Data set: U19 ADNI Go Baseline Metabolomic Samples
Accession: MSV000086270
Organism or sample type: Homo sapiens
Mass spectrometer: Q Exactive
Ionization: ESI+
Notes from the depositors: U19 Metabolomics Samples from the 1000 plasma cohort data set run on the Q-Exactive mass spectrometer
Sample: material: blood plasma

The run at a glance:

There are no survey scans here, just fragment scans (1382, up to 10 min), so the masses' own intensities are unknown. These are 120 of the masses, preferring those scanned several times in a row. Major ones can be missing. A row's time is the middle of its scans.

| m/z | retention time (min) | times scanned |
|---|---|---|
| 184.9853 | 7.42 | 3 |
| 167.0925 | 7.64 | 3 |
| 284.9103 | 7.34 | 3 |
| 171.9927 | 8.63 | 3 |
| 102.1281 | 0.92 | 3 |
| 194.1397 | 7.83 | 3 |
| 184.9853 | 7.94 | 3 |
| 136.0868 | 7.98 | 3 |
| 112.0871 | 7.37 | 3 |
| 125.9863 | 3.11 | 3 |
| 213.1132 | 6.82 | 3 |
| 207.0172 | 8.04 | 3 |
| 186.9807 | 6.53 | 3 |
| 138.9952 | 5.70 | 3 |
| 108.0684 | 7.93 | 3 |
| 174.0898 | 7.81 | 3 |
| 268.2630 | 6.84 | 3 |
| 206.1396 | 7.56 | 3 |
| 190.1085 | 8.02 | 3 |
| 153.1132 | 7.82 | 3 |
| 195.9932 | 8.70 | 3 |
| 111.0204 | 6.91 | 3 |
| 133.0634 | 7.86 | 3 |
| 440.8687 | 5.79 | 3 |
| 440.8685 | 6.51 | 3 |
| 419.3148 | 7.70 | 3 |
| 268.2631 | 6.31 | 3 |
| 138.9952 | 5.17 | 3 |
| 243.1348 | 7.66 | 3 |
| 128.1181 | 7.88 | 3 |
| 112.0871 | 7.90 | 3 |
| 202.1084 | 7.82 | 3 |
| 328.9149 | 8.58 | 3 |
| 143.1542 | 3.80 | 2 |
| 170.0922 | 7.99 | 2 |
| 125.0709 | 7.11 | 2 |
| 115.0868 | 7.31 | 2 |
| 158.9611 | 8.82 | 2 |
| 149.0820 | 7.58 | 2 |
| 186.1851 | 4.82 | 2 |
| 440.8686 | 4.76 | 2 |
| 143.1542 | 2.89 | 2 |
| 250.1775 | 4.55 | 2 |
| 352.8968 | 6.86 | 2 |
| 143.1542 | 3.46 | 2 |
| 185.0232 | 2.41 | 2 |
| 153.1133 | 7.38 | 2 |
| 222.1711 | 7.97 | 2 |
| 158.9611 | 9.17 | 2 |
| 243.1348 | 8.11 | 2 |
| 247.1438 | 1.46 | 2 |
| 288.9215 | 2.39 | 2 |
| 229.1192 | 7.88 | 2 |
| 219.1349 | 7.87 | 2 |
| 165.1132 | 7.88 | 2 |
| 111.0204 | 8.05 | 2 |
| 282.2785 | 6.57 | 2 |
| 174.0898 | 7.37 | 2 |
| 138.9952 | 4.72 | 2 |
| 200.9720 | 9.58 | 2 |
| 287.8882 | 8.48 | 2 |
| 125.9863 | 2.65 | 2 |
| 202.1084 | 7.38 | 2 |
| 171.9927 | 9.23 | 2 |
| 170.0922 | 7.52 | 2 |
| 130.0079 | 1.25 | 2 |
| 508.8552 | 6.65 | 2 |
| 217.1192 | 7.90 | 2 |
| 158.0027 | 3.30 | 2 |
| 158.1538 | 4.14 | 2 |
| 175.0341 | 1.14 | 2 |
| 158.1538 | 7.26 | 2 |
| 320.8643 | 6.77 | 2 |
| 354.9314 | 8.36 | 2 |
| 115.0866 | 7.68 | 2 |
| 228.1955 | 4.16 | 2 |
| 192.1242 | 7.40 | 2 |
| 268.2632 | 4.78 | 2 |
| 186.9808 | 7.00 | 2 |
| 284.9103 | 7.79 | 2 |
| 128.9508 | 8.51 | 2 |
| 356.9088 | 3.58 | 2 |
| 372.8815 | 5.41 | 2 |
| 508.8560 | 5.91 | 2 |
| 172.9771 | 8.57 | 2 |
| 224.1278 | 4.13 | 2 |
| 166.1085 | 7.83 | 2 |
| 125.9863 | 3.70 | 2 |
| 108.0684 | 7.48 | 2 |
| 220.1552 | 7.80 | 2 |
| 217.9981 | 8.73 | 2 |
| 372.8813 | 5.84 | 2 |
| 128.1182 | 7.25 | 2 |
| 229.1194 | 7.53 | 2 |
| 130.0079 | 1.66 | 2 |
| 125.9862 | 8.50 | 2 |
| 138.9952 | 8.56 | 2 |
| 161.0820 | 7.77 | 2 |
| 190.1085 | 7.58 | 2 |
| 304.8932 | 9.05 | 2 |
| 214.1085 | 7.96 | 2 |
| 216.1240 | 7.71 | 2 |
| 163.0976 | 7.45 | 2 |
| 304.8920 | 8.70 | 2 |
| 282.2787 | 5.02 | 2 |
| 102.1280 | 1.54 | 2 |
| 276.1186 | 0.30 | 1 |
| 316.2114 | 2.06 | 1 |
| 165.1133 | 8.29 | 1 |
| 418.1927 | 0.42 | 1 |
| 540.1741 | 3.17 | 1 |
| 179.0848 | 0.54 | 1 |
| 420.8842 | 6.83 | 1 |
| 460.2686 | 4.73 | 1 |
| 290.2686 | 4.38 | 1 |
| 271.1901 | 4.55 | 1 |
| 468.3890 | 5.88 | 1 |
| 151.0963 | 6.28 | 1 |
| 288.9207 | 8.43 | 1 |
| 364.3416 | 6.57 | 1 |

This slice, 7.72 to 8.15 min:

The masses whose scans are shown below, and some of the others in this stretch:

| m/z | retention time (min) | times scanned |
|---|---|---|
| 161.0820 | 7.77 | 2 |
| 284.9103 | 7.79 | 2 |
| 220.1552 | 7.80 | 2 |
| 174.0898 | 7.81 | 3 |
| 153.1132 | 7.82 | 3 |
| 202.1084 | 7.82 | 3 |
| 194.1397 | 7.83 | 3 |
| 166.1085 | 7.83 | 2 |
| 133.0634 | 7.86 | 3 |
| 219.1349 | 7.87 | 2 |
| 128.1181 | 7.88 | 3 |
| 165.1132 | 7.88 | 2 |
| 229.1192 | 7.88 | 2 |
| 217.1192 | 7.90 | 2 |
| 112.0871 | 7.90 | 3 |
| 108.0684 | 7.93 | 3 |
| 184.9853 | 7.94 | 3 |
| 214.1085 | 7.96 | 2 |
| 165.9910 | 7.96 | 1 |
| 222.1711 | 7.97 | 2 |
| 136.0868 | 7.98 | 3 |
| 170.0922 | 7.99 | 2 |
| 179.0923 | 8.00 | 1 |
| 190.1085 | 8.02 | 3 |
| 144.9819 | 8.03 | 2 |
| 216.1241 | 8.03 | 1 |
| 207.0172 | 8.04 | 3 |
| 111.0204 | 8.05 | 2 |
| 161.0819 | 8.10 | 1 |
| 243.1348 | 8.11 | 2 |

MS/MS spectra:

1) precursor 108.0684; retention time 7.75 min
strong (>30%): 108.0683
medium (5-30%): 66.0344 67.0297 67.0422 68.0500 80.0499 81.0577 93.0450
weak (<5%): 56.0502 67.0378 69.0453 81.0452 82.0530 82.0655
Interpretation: Neutral losses: HCN to 81.0577. Fragments with one fitting formula: 93.0450 C5H5N2+, 81.0452 C4H5N2+, 80.0499 C5H6N+.

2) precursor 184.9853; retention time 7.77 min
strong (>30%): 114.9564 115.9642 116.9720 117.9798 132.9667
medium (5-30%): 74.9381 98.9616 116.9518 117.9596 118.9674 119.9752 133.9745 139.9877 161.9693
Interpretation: Reads as inorganic or metal-containing ion.

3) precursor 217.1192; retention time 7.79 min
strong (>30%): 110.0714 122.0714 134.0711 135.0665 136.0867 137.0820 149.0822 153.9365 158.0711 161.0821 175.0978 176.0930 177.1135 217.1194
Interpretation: Composition C10H13N6+; not identified further. This scan alone may not settle the call.
Peaks:
110.0714 C5H8N3+
122.0714 C6H8N3+ (loss of C4H5N3)
134.0711 C7H8N3+ (loss of C3H5N3)
135.0665 C6H7N4+ (loss of C4H6N2)
136.0867 C7H10N3+ (loss of C3H3N3)
137.0820 C6H9N4+ (loss of C4H4N2)
149.0822 C7H9N4+ (loss of C3H4N2)
158.0711 C9H8N3+ (loss of CH5N3)
161.0821 C8H9N4+ (loss of C2H4N2)
175.0978 C9H11N4+ (loss of CH2N2)
176.0930 C8H10N5+ (loss of C2H3N)
217.1194 precursor

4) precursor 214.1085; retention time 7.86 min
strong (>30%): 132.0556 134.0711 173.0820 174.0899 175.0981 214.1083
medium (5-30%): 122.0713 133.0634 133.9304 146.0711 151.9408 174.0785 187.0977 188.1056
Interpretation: Composition C11H12N5+; not identified further. This scan alone may not settle the call.
Peaks:
122.0713 C6H8N3+ (loss of C5H4N2)
132.0556 C7H6N3+ (loss of C4H6N2)
133.0634 C7H7N3+•
134.0711 C7H8N3+ (loss of C4H4N2)
146.0711 C8H8N3+ (loss of C3H4N2)
173.0820 C9H9N4+ (loss of C2H3N)
174.0899 C9H10N4+•
175.0981 C9H11N4+ (loss of C2HN)
187.0977 C10H11N4+ (loss of HCN)
188.1056 C10H12N4+•
214.1083 precursor

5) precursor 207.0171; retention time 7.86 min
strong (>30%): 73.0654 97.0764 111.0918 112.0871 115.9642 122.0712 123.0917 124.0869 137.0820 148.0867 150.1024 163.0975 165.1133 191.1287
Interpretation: Unknown.

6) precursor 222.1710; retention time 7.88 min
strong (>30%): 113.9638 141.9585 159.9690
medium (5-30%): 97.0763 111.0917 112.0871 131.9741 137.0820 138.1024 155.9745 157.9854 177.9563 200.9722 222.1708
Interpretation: Best ion formula, uncertain: C11H20N5+. This spectrum alone may not be enough to confirm it. Some main peaks are unassigned, so the spectrum may be mixed.

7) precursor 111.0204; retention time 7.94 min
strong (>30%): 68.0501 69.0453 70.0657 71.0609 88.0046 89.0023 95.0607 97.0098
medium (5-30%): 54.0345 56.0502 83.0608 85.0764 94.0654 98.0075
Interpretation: Unassigned.

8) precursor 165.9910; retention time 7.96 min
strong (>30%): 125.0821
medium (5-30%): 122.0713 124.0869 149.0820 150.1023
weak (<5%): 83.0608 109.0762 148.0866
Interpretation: Unassigned.

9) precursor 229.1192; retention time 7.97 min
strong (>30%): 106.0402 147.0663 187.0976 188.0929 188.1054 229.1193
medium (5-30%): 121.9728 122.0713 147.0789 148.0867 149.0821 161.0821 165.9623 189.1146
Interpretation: Best ion formula, uncertain: C11H13N6+. This spectrum alone may not be enough to confirm it.
Peaks:
106.0402 C5H4N3+
122.0713 C6H8N3+
147.0663 C7H7N4+ (loss of C4H6N2)
147.0789 C8H9N3+•
148.0867 C8H10N3+ (loss of C3H3N3)
149.0821 C7H9N4+ (loss of C4H4N2)
161.0821 C8H9N4+ (loss of C3H4N2)
187.0976 C10H11N4+ (loss of CH2N2)
188.0929 C9H10N5+ (loss of C2H3N)
188.1054 C10H12N4+•
229.1193 precursor

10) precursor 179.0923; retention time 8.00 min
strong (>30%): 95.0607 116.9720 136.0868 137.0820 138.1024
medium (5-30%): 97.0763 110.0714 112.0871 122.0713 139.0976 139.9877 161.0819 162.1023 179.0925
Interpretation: Ion C8H11N4O+, likely [M+H]+ of C8H10N4O; structure open.
Peaks:
95.0607 C5H7N2+ (loss of C3H4N2O)
97.0763 C5H9N2+ (loss of C3H2N2O)
110.0714 C5H8N3+ (loss of C3H3NO)
112.0871 C5H10N3+ (loss of C3HNO)
122.0713 C6H8N3+ (loss of C2H3NO)
136.0868 C7H10N3+ (loss of HNCO)
137.0820 C6H9N4+ (loss of C2H2O)
161.0819 C8H9N4+ (loss of H2O)
179.0925 precursor

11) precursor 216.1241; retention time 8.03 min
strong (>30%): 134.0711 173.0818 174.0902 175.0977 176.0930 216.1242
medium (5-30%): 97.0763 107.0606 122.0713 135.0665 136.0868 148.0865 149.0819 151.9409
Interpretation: Composition C11H14N5+; not identified further. This scan alone may not settle the call.
Peaks:
97.0763 C5H9N2+
107.0606 C6H7N2+
122.0713 C6H8N3+ (loss of C5H6N2)
134.0711 C7H8N3+ (loss of C4H6N2)
135.0665 C6H7N4+ (loss of C5H7N)
136.0868 C7H10N3+ (loss of C4H4N2)
148.0865 C8H10N3+ (loss of C3H4N2)
149.0819 C7H9N4+ (loss of C4H5N)
173.0818 C9H9N4+ (loss of C2H5N)
174.0902 C9H10N4+•
175.0977 C9H11N4+ (loss of C2H3N)
176.0930 C8H10N5+ (loss of C3H4)
216.1242 precursor

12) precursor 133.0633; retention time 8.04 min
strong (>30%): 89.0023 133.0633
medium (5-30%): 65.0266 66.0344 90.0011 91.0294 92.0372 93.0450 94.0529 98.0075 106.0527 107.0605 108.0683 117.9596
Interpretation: Neutral losses: HCN to 106.0527. Fragments with one fitting formula: 93.0450 C5H5N2+, 91.0294 C5H3N2+.

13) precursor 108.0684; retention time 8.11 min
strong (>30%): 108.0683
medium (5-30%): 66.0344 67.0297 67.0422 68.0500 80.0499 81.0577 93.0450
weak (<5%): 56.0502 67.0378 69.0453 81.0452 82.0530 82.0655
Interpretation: Neutral losses: HCN to 81.0577. Fragments with one fitting formula: 93.0450 C5H5N2+, 81.0452 C4H5N2+, 80.0499 C5H6N+.

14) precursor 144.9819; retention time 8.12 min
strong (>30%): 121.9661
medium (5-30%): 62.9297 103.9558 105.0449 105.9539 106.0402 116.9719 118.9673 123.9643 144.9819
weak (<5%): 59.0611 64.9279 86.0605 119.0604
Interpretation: Reads as inorganic or metal-containing ion.

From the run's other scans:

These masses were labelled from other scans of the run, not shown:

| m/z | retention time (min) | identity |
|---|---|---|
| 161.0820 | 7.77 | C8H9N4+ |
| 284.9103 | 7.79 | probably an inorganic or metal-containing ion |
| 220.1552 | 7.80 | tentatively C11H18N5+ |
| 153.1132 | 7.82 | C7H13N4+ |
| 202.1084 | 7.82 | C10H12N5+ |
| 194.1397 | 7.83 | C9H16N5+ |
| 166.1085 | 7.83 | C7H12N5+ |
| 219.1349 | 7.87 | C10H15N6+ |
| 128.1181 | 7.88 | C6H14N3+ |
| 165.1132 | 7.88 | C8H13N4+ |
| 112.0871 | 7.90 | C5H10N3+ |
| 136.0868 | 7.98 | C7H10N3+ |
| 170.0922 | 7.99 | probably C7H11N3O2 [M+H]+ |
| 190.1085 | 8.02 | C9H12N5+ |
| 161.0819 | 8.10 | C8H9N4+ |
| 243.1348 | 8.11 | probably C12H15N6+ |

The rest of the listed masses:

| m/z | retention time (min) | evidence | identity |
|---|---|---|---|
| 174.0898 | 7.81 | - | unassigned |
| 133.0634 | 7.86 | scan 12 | unassigned |
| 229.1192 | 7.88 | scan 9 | tentatively C11H13N6+ |
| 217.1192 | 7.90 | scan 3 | probably C10H13N6+ |
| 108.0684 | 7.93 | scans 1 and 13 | unassigned |
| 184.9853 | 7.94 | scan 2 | probably an inorganic or metal-containing ion |
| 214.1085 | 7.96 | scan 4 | probably C11H12N5+ |
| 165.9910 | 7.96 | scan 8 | unassigned |
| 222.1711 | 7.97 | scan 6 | tentatively C11H20N5+ (the spectrum may be mixed) |
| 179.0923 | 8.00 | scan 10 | probably C8H10N4O [M+H]+ |
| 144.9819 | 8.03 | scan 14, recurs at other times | probably an inorganic or metal-containing ion (perhaps background, or a peak's tail) |
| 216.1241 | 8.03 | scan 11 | probably C11H14N5+ |
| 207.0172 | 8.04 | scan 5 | unassigned |
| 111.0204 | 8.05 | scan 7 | unassigned |